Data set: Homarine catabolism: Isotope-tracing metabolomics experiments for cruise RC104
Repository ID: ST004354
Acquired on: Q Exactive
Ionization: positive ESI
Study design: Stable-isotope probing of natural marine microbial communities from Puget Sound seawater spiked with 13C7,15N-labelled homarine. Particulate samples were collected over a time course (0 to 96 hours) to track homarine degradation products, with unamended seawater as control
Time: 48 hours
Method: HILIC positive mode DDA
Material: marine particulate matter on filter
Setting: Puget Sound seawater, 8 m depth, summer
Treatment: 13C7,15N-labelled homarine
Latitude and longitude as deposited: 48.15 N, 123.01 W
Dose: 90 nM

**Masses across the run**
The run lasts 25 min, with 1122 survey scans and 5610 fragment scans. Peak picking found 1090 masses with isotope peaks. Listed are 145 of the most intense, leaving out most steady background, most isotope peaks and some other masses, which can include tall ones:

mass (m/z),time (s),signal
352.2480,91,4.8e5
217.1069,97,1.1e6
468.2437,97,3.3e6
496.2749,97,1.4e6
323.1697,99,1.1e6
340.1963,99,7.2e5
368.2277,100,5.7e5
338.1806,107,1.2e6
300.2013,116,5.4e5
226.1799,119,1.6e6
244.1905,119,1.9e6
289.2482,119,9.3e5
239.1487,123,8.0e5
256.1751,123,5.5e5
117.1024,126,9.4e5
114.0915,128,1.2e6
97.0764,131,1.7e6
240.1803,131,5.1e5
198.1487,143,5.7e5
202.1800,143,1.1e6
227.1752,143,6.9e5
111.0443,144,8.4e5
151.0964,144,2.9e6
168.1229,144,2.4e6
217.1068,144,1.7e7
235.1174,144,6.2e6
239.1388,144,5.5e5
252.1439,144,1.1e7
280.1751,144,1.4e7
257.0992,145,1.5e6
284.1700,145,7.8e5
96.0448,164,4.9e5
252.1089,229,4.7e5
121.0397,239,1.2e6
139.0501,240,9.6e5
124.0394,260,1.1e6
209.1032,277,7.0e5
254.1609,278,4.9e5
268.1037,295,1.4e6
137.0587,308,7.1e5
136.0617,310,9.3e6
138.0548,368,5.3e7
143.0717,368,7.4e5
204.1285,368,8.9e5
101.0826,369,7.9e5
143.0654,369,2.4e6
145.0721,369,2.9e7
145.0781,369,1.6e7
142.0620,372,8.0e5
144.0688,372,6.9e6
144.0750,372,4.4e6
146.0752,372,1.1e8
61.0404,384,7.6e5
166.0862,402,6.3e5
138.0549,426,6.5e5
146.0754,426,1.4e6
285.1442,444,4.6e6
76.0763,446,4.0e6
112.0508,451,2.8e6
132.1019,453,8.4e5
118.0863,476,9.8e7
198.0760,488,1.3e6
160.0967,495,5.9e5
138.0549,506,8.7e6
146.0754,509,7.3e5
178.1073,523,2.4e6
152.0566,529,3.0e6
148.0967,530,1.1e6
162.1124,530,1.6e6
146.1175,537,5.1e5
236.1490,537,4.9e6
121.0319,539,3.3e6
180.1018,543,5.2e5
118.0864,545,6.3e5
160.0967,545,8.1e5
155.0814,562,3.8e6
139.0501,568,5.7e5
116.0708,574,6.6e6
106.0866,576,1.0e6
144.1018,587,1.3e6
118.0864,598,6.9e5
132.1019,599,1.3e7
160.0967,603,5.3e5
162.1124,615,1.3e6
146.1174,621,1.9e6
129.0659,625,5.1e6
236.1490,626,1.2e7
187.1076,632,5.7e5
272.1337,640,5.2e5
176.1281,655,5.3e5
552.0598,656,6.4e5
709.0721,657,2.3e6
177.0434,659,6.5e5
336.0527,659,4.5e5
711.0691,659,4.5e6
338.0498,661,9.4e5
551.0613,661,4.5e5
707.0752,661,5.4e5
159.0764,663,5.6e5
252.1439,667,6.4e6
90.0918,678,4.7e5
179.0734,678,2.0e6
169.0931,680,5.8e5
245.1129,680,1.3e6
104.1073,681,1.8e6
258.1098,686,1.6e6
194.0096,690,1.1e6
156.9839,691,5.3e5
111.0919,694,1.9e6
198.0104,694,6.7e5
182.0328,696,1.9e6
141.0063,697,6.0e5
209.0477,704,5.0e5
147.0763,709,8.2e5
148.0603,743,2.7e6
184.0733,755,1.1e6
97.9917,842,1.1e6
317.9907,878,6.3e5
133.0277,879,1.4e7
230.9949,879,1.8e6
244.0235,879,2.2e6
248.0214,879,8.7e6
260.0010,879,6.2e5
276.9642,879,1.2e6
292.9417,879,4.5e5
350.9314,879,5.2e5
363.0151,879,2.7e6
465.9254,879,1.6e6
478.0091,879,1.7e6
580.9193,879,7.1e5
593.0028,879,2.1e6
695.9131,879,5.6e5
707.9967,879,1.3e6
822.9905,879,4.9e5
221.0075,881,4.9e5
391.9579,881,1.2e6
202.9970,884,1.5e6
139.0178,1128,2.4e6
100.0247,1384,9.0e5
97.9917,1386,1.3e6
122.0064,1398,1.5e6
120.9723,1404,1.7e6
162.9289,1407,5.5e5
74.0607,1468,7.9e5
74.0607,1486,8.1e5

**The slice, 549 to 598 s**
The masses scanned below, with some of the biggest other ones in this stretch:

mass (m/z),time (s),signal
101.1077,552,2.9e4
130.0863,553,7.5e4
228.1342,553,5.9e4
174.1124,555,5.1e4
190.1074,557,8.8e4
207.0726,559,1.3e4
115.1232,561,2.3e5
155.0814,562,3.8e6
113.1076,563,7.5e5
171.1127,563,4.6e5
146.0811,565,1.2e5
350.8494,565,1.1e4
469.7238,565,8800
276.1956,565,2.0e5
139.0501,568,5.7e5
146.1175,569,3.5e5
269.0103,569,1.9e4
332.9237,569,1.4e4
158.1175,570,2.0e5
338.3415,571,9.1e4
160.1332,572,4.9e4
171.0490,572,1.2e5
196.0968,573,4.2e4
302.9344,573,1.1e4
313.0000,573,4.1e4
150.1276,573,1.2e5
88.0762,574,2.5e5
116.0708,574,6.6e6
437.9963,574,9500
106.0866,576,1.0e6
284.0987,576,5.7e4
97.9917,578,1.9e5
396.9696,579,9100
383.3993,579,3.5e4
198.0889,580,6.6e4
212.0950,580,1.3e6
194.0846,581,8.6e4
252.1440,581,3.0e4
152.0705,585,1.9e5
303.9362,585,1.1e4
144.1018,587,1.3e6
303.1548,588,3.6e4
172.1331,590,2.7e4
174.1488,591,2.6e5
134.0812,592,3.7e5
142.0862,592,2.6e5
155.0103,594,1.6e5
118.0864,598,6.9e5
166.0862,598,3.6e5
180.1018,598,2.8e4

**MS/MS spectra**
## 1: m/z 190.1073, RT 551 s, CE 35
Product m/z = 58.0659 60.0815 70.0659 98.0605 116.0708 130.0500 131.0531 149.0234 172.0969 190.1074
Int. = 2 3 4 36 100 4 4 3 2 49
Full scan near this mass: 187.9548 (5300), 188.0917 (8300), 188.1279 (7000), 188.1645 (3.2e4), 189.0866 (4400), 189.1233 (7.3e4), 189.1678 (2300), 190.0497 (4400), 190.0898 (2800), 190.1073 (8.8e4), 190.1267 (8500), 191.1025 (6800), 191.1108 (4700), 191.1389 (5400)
The ion is C8H16NO4+. Confidence 1.00. Class: Carboxylic acids and derivatives.
Peak assignments: m/z 70.0659 C4H8N+; m/z 98.0605 C5H8NO+ (loss of C3H8O3); m/z 116.0708 C5H10NO2+ (loss of C3H6O2); m/z 130.0500 C5H8NO3+ (loss of C3H8O); m/z 190.1074 C8H16NO4+ precursor

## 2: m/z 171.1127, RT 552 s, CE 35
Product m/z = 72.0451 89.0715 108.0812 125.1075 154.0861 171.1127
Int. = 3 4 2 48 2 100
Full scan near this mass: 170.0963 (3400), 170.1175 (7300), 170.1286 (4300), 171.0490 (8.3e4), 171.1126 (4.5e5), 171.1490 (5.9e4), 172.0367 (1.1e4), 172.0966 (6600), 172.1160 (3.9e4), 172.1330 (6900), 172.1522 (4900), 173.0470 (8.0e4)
Likely formula C8H14N2O2 ([M+H]+, ion C8H15N2O2+). Confidence 0.85. Class: Carboxylic acids and derivatives.
Peak assignments: m/z 72.0451 C3H6NO+ (loss of C5H9NO); m/z 89.0715 C3H9N2O+ (loss of C5H6O); m/z 125.1075 C7H13N2+ (loss of CH2O2); m/z 154.0861 C8H12NO2+ (loss of NH3); m/z 171.1127 C8H15N2O2+ precursor

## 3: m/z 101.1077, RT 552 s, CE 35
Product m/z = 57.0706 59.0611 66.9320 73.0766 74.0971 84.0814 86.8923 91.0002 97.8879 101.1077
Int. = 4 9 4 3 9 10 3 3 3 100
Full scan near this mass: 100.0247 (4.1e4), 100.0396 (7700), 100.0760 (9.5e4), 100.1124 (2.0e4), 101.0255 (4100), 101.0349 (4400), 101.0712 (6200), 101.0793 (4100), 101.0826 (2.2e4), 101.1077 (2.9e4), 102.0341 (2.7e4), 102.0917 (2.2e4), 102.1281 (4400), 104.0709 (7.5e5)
Likely formula C5H12N2 ([M+H]+, ion C5H13N2+). Confidence 0.94. Class: Organonitrogen compounds.
Peak assignments: m/z 57.0706 C4H9+ (loss of CH4N2); m/z 59.0611 C2H7N2+ (loss of C3H6); m/z 73.0766 C3H9N2+ (loss of C2H4); m/z 74.0971 C4H12N+ (loss of HCN); m/z 84.0814 C5H10N+ (loss of NH3); m/z 101.1077 C5H13N2+ precursor

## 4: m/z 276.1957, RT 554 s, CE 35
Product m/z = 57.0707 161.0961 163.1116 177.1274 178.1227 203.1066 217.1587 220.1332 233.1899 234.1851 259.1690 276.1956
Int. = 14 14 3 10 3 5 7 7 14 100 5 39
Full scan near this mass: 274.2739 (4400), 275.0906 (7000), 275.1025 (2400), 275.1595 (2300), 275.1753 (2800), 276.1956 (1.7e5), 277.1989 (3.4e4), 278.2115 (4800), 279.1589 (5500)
The ion is C17H26NO2+. Confidence 0.93.
Peak assignments: m/z 57.0707 C4H9+; m/z 161.0961 C11H13O+; m/z 177.1274 C12H17O+ (loss of C5H9NO); m/z 203.1066 C13H15O2+ (loss of C4H11N); m/z 217.1587 C15H21O+ (loss of C2H5NO); m/z 220.1332 C13H18NO2+ (loss of C4H8); m/z 233.1899 C16H25O+ (loss of HNCO); m/z 234.1851 C15H24NO+ (loss of C2H2O); m/z 259.1690 C17H23O2+ (loss of NH3); m/z 276.1956 C17H26NO2+ precursor
Ranked candidates for C17H25NO2 [M+H]+: 10% CC(C)(C)c1cc(C2CC(=O)N2)cc(C(C)(C)C)c1O (in silico); 3% 3-(3,5-ditert-butyl-2-hydroxyphenyl)prop-2-enamide, CC(C)(C)c1cc(C=CC(N)=O)c(O)c(C(C)(C)C)c1; 87% other

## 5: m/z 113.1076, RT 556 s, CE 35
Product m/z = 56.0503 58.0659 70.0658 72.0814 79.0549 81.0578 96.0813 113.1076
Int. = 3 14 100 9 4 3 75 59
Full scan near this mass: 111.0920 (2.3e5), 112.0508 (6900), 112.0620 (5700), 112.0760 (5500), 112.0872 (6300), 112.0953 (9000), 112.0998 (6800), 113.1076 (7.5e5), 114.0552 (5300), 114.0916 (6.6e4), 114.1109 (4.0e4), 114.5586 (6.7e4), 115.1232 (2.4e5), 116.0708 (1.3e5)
Likely formula C6H12N2 ([M+H]+, ion C6H13N2+). Confidence 0.96.
Peak assignments: m/z 58.0659 C3H8N+ (loss of C3H5N); m/z 70.0658 C4H8N+ (loss of C2H5N); m/z 72.0814 C4H10N+ (loss of C2H3N); m/z 96.0813 C6H10N+ (loss of NH3); m/z 113.1076 C6H13N2+ precursor

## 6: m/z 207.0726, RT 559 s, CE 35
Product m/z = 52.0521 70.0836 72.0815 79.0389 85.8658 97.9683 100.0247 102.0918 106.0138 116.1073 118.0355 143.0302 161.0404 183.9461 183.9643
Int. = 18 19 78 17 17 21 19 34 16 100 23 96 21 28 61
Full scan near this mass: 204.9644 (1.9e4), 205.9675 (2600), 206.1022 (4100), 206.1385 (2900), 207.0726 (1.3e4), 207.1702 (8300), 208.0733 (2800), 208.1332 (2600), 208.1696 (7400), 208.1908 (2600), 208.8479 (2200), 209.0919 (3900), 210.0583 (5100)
Small ions: 79.0389 C2H7O3+.

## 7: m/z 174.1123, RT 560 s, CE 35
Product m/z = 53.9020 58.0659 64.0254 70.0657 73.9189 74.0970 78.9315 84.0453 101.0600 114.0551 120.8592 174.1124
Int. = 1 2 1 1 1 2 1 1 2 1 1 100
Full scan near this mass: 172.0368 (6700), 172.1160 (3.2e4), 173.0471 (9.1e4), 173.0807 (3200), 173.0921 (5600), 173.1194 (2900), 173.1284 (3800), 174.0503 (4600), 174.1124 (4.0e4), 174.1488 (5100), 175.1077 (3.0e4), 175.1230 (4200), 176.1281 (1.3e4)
The ion is C8H16NO3+. Confidence 0.94.
Peak assignments: m/z 58.0659 C3H8N+; m/z 70.0657 C4H8N+; m/z 74.0970 C4H12N+; m/z 84.0453 C4H6NO+ (loss of C4H10O2); m/z 101.0600 C5H9O2+ (loss of C3H7NO); m/z 114.0551 C5H8NO2+ (loss of C3H8O); m/z 174.1124 C8H16NO3+ precursor

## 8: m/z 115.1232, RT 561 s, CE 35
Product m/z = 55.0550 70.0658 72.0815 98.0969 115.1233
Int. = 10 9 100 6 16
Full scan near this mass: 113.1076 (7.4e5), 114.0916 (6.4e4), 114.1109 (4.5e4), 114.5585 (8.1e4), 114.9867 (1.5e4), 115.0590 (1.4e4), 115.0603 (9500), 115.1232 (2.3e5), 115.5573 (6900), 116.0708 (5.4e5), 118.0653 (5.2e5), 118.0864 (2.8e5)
Likely formula C6H14N2 ([M+H]+, ion C6H15N2+). Confidence 0.74.
Peak assignments: m/z 55.0550 C4H7+ (loss of C2H8N2); m/z 70.0658 C4H8N+ (loss of C2H7N); m/z 72.0815 C4H10N+ (loss of C2H5N); m/z 98.0969 C6H12N+ (loss of NH3); m/z 115.1233 C6H15N2+ precursor
Ranked candidates for C6H14N2 [M+H]+: 5% 2,4,5-trimethylimidazolidine, CC1NC(C)C(C)N1; 4% 2-methyl-1,3-diazepane, CC1NCCCCN1; 4% N'-ethenylbutane-1,4-diamine, C=CNCCCCN; 3% 2-(aziridin-1-yl)-2-methylpropan-1-amine, CC(C)(CN)N1CC1; 84% other

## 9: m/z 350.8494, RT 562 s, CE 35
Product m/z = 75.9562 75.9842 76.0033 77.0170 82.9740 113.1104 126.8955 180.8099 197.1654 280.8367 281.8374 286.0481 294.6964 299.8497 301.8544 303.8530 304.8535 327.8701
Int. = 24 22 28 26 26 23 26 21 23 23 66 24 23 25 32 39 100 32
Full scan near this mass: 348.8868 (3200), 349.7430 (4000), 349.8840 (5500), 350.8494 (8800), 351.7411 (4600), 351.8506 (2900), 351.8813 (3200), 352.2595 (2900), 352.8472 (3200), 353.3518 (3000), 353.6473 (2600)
Likely inorganic or metal-containing ion. Confidence 0.65.

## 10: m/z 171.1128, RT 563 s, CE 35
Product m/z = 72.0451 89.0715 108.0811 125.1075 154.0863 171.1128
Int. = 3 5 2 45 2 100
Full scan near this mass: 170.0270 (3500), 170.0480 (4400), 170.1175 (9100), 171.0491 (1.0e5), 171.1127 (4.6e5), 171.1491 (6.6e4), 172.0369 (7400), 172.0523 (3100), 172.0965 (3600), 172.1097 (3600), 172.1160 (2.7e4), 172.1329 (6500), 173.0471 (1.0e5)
Likely formula C8H14N2O2 ([M+H]+, ion C8H15N2O2+). Confidence 0.85. Class: Carboxylic acids and derivatives.
Peak assignments: m/z 72.0451 C3H6NO+ (loss of C5H9NO); m/z 89.0715 C3H9N2O+ (loss of C5H6O); m/z 125.1075 C7H13N2+ (loss of CH2O2); m/z 154.0863 C8H12NO2+ (loss of NH3); m/z 171.1128 C8H15N2O2+ precursor

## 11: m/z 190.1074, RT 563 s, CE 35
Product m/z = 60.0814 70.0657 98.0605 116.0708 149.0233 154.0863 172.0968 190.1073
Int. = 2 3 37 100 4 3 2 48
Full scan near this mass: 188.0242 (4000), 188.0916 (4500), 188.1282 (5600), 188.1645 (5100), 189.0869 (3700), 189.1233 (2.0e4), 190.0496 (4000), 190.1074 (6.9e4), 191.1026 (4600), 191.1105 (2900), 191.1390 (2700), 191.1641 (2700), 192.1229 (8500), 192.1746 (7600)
The ion is C8H16NO4+. Confidence 1.00. Class: Carboxylic acids and derivatives.
Peak assignments: m/z 98.0605 C5H8NO+ (loss of C3H8O3); m/z 116.0708 C5H10NO2+ (loss of C3H6O2); m/z 190.1073 C8H16NO4+ precursor

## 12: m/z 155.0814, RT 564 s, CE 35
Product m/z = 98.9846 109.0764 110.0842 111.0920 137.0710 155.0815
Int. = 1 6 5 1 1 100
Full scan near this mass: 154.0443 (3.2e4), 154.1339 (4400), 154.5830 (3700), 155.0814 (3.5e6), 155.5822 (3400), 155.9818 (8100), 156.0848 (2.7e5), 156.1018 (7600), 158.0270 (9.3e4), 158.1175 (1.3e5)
The ion is C7H11N2O2+. Confidence 1.00.
Peak assignments: m/z 109.0764 C6H9N2+ (loss of CH2O2); m/z 111.0920 C6H11N2+ (loss of CO2); m/z 137.0710 C7H9N2O+ (loss of H2O); m/z 155.0815 C7H11N2O2+ precursor
Ranked candidates for C7H10N2O2 [M+H]+: 9% 2-(3,5-dimethylimidazol-4-yl)acetic acid, Cc1ncn(C)c1CC(=O)O; 3% 2-(2,3-dimethylimidazol-4-yl)acetic acid, Cc1ncc(CC(=O)O)n1C; 88% other

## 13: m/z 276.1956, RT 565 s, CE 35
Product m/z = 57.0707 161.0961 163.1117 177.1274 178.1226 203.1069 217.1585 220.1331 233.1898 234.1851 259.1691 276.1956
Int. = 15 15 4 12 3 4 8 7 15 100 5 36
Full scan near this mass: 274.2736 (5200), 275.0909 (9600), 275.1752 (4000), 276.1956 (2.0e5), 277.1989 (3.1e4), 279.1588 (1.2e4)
The ion is C17H26NO2+. Confidence 0.93.
Peak assignments: m/z 57.0707 C4H9+; m/z 161.0961 C11H13O+; m/z 177.1274 C12H17O+ (loss of C5H9NO); m/z 217.1585 C15H21O+ (loss of C2H5NO); m/z 220.1331 C13H18NO2+ (loss of C4H8); m/z 233.1898 C16H25O+ (loss of HNCO); m/z 234.1851 C15H24NO+ (loss of C2H2O); m/z 259.1691 C17H23O2+ (loss of NH3); m/z 276.1956 C17H26NO2+ precursor
Ranked candidates for C17H25NO2 [M+H]+: 10% CC(C)(C)c1cc(C2CC(=O)N2)cc(C(C)(C)C)c1O (in silico); 3% 3-(3,5-ditert-butyl-2-hydroxyphenyl)prop-2-enamide, CC(C)(C)c1cc(C=CC(N)=O)c(O)c(C(C)(C)C)c1; 87% other

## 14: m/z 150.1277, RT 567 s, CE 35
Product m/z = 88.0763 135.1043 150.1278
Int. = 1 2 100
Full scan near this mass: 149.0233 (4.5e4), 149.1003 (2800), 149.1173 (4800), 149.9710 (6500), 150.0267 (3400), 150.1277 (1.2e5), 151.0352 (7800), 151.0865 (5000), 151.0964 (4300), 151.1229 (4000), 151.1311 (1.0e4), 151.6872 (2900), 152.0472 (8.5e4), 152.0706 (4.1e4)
The ion is C10H16N+. A better scan would help confirm this. Confidence 0.98.
Peak assignments: m/z 135.1043 C9H13N+•; m/z 150.1278 C10H16N+ precursor

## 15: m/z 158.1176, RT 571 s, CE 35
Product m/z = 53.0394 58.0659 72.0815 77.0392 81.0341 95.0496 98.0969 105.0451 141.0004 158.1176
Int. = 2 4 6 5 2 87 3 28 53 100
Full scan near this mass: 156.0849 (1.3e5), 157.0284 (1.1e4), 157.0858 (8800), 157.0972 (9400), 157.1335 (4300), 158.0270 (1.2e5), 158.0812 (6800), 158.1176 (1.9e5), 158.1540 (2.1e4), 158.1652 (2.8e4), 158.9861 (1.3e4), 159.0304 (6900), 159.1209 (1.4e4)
The ion is C8H16NO2+. Confidence 0.98.
Peak assignments: m/z 58.0659 C3H8N+; m/z 72.0815 C4H10N+ (loss of C4H6O2); m/z 77.0392 C6H5+; m/z 95.0496 C6H7O+; m/z 158.1176 C8H16NO2+ precursor

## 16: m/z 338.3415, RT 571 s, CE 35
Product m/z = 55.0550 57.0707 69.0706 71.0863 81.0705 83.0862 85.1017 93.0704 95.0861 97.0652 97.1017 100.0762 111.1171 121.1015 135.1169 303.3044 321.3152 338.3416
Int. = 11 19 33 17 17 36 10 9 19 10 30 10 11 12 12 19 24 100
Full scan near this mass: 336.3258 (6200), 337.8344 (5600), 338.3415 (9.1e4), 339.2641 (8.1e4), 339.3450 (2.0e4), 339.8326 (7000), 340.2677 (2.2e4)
Likely formula C22H43NO ([M+H]+, ion C22H44NO+). Confidence 0.94. Class: Fatty Acyls.
Peak assignments: m/z 55.0550 C4H7+; m/z 57.0707 C4H9+; m/z 69.0706 C5H9+; m/z 71.0863 C5H11+; m/z 81.0705 C6H9+; m/z 83.0862 C6H11+; m/z 85.1017 C6H13+; m/z 93.0704 C7H9+; m/z 95.0861 C7H11+; m/z 97.0652 C6H9O+; m/z 97.1017 C7H13+; m/z 100.0762 C5H10NO+; m/z 111.1171 C8H15+; m/z 121.1015 C9H13+; m/z 135.1169 C10H15+; m/z 321.3152 C22H41O+ (loss of NH3); m/z 338.3416 C22H44NO+ precursor

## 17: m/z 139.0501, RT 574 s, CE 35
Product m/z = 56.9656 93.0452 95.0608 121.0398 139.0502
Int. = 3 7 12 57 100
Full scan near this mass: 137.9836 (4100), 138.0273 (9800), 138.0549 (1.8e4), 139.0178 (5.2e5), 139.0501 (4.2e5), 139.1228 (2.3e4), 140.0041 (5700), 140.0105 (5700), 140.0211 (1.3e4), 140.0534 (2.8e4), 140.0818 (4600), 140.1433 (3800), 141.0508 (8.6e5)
C6H6N2O2, seen as [M+H]+. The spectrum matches Urocanic acid, O=C(O)C=Cc1c[nH]cn1 (MSI level 2).
Peak assignments: m/z 93.0452 C5H5N2+ (loss of CH2O2); m/z 95.0608 C5H7N2+ (loss of CO2); m/z 121.0398 C6H5N2O+ (loss of H2O); m/z 139.0502 C6H7N2O2+ precursor

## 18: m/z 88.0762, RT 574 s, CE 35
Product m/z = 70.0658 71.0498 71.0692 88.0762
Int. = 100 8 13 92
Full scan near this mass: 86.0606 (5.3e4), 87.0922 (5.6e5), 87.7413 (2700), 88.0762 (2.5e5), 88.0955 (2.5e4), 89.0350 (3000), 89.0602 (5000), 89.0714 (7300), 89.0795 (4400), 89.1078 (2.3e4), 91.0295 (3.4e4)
The ion is C4H10NO+. Confidence 0.91.
Peak assignments: m/z 70.0658 C4H8N+ (loss of H2O); m/z 71.0498 C4H7O+ (loss of NH3); m/z 88.0762 C4H10NO+ precursor
Ranked candidates for C4H9NO [M+H]+: 5% 3-methylazetidin-2-ol, CC1CNC1O; 5% 3-aminobut-3-en-2-ol, C=C(N)C(C)O; 5% 2-(1-Aziridinyl)ethanol, OCCN1CC1; 4% 2-aminobut-3-en-2-ol, C=CC(C)(N)O; 81% other

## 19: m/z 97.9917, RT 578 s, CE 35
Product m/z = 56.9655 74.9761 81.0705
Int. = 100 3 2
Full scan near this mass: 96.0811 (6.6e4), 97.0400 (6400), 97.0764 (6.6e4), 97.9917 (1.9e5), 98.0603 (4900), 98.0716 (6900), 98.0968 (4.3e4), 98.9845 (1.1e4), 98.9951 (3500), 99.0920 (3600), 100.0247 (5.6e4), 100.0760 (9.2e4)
Likely inorganic or metal-containing ion. Confidence 0.80.

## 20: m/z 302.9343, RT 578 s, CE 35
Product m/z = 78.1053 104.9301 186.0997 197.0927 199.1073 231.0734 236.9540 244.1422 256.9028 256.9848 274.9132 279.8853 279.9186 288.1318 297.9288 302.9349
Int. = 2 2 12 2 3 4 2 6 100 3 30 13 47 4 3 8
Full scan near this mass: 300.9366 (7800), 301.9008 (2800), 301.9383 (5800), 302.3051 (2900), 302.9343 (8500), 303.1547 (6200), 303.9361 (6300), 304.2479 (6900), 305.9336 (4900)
Likely inorganic or metal-containing ion. Confidence 0.80.

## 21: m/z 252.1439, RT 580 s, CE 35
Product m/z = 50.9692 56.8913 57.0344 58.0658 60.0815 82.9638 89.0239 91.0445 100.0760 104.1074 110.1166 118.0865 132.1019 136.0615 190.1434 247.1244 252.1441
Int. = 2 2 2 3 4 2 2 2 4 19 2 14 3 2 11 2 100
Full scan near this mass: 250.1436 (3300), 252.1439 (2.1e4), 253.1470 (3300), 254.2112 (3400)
Tentative composition C10H22NO6+. Confidence 0.57.
Peak assignments: m/z 57.0344 C3H5O+; m/z 58.0658 C3H8N+; m/z 60.0815 C3H10N+; m/z 89.0239 C3H5O3+; m/z 100.0760 C5H10NO+; m/z 104.1074 C5H14NO+; m/z 118.0865 C5H12NO2+; m/z 132.1019 C6H14NO2+; m/z 136.0615 C4H10NO4+; m/z 190.1434 C9H20NO3+ (loss of CH2O3); m/z 252.1441 C10H22NO6+ precursor
Ranked candidates for C10H22NO6 [M]+: 14% C[N+](C)(C)CCOC(=O)C(O)C(O)C(O)CO (in silico); 86% other

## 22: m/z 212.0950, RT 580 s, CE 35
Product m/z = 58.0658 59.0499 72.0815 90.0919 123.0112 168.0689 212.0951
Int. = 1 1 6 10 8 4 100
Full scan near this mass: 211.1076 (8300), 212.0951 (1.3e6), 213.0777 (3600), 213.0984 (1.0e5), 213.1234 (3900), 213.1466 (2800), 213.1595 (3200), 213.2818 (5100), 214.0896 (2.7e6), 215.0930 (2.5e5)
The ion is C7H18NO4S+. Confidence 1.00. Class: Organic sulfonic acids and derivatives.
Peak assignments: m/z 58.0658 C3H8N+; m/z 59.0499 C3H7O+; m/z 72.0815 C4H10N+; m/z 90.0919 C4H12NO+; m/z 123.0112 C3H7O3S+ (loss of C4H11NO); m/z 168.0689 C5H14NO3S+ (loss of C2H4O); m/z 212.0951 C7H18NO4S+ precursor

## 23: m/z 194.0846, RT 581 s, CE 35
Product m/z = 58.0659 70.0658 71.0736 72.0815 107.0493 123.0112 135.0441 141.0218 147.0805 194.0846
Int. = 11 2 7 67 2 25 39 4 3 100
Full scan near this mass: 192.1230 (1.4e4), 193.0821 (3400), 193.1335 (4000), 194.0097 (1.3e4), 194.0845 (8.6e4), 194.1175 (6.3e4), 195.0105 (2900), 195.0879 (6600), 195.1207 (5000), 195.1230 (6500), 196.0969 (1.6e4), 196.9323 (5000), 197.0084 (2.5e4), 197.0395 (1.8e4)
Tentative composition C7H16NO3S+. Confidence 0.77.
Peak assignments: m/z 58.0659 C3H8N+; m/z 72.0815 C4H10N+; m/z 123.0112 C3H7O3S+ (loss of C4H9N); m/z 194.0846 C7H16NO3S+ precursor

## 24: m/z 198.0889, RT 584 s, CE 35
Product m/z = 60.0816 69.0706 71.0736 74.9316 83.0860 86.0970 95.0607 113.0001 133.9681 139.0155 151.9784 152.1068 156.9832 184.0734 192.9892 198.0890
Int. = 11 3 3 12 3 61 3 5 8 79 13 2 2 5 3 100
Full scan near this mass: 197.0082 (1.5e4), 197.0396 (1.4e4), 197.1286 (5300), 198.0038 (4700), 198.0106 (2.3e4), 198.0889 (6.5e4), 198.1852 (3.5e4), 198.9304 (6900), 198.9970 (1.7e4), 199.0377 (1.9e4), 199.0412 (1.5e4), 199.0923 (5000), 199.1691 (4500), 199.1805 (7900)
The ion is C6H17NO4P+. Confidence 0.95. The spectrum may be mixed.
Peak assignments: m/z 60.0816 C3H10N+; m/z 69.0706 C5H9+; m/z 83.0860 C6H11+; m/z 86.0970 C5H12N+; m/z 113.0001 CH6O4P+ (loss of C5H11N); m/z 139.0155 C3H8O4P+ (loss of C3H9N); m/z 184.0734 C5H15NO4P+ (loss of CH2); m/z 198.0890 C6H17NO4P+ precursor
Ranked candidates for C6H16NO4P [M+H]+: 24% 2-[hydroxy(methoxy)phosphoryl]oxyethyl-trimethylazanium, COP(=O)([O-])OCC[N+](C)(C)C; 76% other

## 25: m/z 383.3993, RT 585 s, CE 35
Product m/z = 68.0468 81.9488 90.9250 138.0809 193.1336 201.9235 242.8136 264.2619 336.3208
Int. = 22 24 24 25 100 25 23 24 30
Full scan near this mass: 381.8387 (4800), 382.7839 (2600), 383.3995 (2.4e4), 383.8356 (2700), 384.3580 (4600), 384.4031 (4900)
Formula candidates: C24H51N2O+, score 0.23.

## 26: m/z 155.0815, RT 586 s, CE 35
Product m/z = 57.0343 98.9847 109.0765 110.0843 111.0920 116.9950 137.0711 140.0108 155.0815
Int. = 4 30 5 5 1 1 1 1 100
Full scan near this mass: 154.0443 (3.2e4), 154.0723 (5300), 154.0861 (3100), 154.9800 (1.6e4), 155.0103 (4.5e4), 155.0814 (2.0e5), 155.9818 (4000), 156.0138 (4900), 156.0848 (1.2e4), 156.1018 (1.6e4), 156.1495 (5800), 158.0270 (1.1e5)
Likely formula C7H10N2O2 ([M+H]+, ion C7H11N2O2+).

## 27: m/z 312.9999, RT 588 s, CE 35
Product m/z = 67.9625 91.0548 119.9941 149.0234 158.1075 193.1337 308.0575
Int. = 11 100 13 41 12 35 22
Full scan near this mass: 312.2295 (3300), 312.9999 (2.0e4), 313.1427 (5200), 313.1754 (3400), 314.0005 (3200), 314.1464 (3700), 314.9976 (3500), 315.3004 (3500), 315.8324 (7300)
Small ions: 149.0234 C8H5O3+, 91.0548 C7H7+. Commonly read as 149.0234 (phthalate), 91.0548 (benzyl or tropylium), though other structures fit.

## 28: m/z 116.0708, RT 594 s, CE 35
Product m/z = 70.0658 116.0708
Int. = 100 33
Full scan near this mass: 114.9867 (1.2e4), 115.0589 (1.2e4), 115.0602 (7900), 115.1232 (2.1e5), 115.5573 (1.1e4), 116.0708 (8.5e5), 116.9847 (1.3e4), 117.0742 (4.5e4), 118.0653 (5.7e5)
[M+H]+ of C5H9NO2; best candidate, uncertain: Proline, O=C(O)C1CCCN1. Confidence 0.58. Class: Carboxylic acids and derivatives.
Peak assignments: m/z 70.0658 C4H8N+ (loss of CH2O2); m/z 116.0708 C5H10NO2+ precursor
Ranked candidates for C5H9NO2 [M+H]+: 58% Proline, O=C(O)C1CCCN1; 42% other

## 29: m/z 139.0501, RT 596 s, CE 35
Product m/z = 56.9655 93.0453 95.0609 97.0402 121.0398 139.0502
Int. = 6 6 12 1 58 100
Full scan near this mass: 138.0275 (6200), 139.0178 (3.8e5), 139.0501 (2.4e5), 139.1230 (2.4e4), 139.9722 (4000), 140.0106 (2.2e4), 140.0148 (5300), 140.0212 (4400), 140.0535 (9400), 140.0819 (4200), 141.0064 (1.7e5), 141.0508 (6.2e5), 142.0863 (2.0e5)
C6H6N2O2, seen as [M+H]+. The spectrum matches Urocanic acid, C(=O)(O)C=Cc1c[nH]cn1 (MSI level 2). Class: Organoheterocyclic compounds / Azoles.
Peak assignments: m/z 93.0453 C5H5N2+ (loss of CH2O2); m/z 95.0609 C5H7N2+ (loss of CO2); m/z 97.0402 C4H5N2O+ (loss of C2H2O); m/z 121.0398 C6H5N2O+ (loss of H2O); m/z 139.0502 C6H7N2O2+ precursor

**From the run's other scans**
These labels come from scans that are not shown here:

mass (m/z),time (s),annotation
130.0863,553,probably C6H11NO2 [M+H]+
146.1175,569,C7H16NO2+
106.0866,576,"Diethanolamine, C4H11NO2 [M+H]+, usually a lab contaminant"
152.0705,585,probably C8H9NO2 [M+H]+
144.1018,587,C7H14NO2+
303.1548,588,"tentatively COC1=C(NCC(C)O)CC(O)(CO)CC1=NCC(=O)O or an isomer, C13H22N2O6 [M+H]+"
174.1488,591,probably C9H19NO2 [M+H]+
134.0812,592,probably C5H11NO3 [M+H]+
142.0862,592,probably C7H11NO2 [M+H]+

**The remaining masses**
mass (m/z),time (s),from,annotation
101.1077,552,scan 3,probably C5H12N2 [M+H]+
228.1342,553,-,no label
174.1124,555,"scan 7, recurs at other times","C8H16NO3+ (perhaps background, or a peak's tail)"
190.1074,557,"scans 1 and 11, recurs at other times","C8H16NO4+ (perhaps background, or a peak's tail)"
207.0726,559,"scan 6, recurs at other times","no label (perhaps background, or a peak's tail)"
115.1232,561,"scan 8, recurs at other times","probably C6H14N2 [M+H]+ (perhaps background, or a peak's tail)"
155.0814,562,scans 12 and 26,probably C7H10N2O2 [M+H]+
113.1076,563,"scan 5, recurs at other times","probably C6H12N2 [M+H]+ (perhaps background, or a peak's tail)"
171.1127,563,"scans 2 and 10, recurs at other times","probably C8H14N2O2 [M+H]+ (perhaps background, or a peak's tail)"
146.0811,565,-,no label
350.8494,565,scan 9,probably an inorganic or metal-containing ion
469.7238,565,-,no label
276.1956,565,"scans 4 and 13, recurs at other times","C17H26NO2+ (perhaps background, or a peak's tail)"
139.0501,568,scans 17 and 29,"putatively Urocanic acid, C6H6N2O2 [M+H]+"
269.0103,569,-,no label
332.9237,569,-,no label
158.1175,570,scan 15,C8H16NO2+
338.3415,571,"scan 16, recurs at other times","probably C22H43NO [M+H]+ (perhaps background, or a peak's tail)"
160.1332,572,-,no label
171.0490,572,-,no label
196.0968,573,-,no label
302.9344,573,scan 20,probably an inorganic or metal-containing ion
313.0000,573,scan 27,no label
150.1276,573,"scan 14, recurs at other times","probably C10H16N+ (perhaps background, or a peak's tail)"
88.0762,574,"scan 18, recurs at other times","C4H10NO+ (perhaps background, or a peak's tail)"
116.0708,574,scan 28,"tentatively Proline, C5H9NO2 [M+H]+"
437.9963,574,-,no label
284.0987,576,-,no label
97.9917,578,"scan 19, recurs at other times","probably an inorganic or metal-containing ion (perhaps background, or a peak's tail)"
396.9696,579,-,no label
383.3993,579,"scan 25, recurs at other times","no label (perhaps background, or a peak's tail)"
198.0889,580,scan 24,C6H17NO4P+ (the spectrum may be mixed)
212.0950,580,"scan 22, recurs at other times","C7H18NO4S+ (perhaps background, or a peak's tail)"
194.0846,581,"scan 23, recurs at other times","tentatively C7H16NO3S+ (perhaps background, or a peak's tail)"
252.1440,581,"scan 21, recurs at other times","tentatively C10H22NO6+ (perhaps background, or a peak's tail)"
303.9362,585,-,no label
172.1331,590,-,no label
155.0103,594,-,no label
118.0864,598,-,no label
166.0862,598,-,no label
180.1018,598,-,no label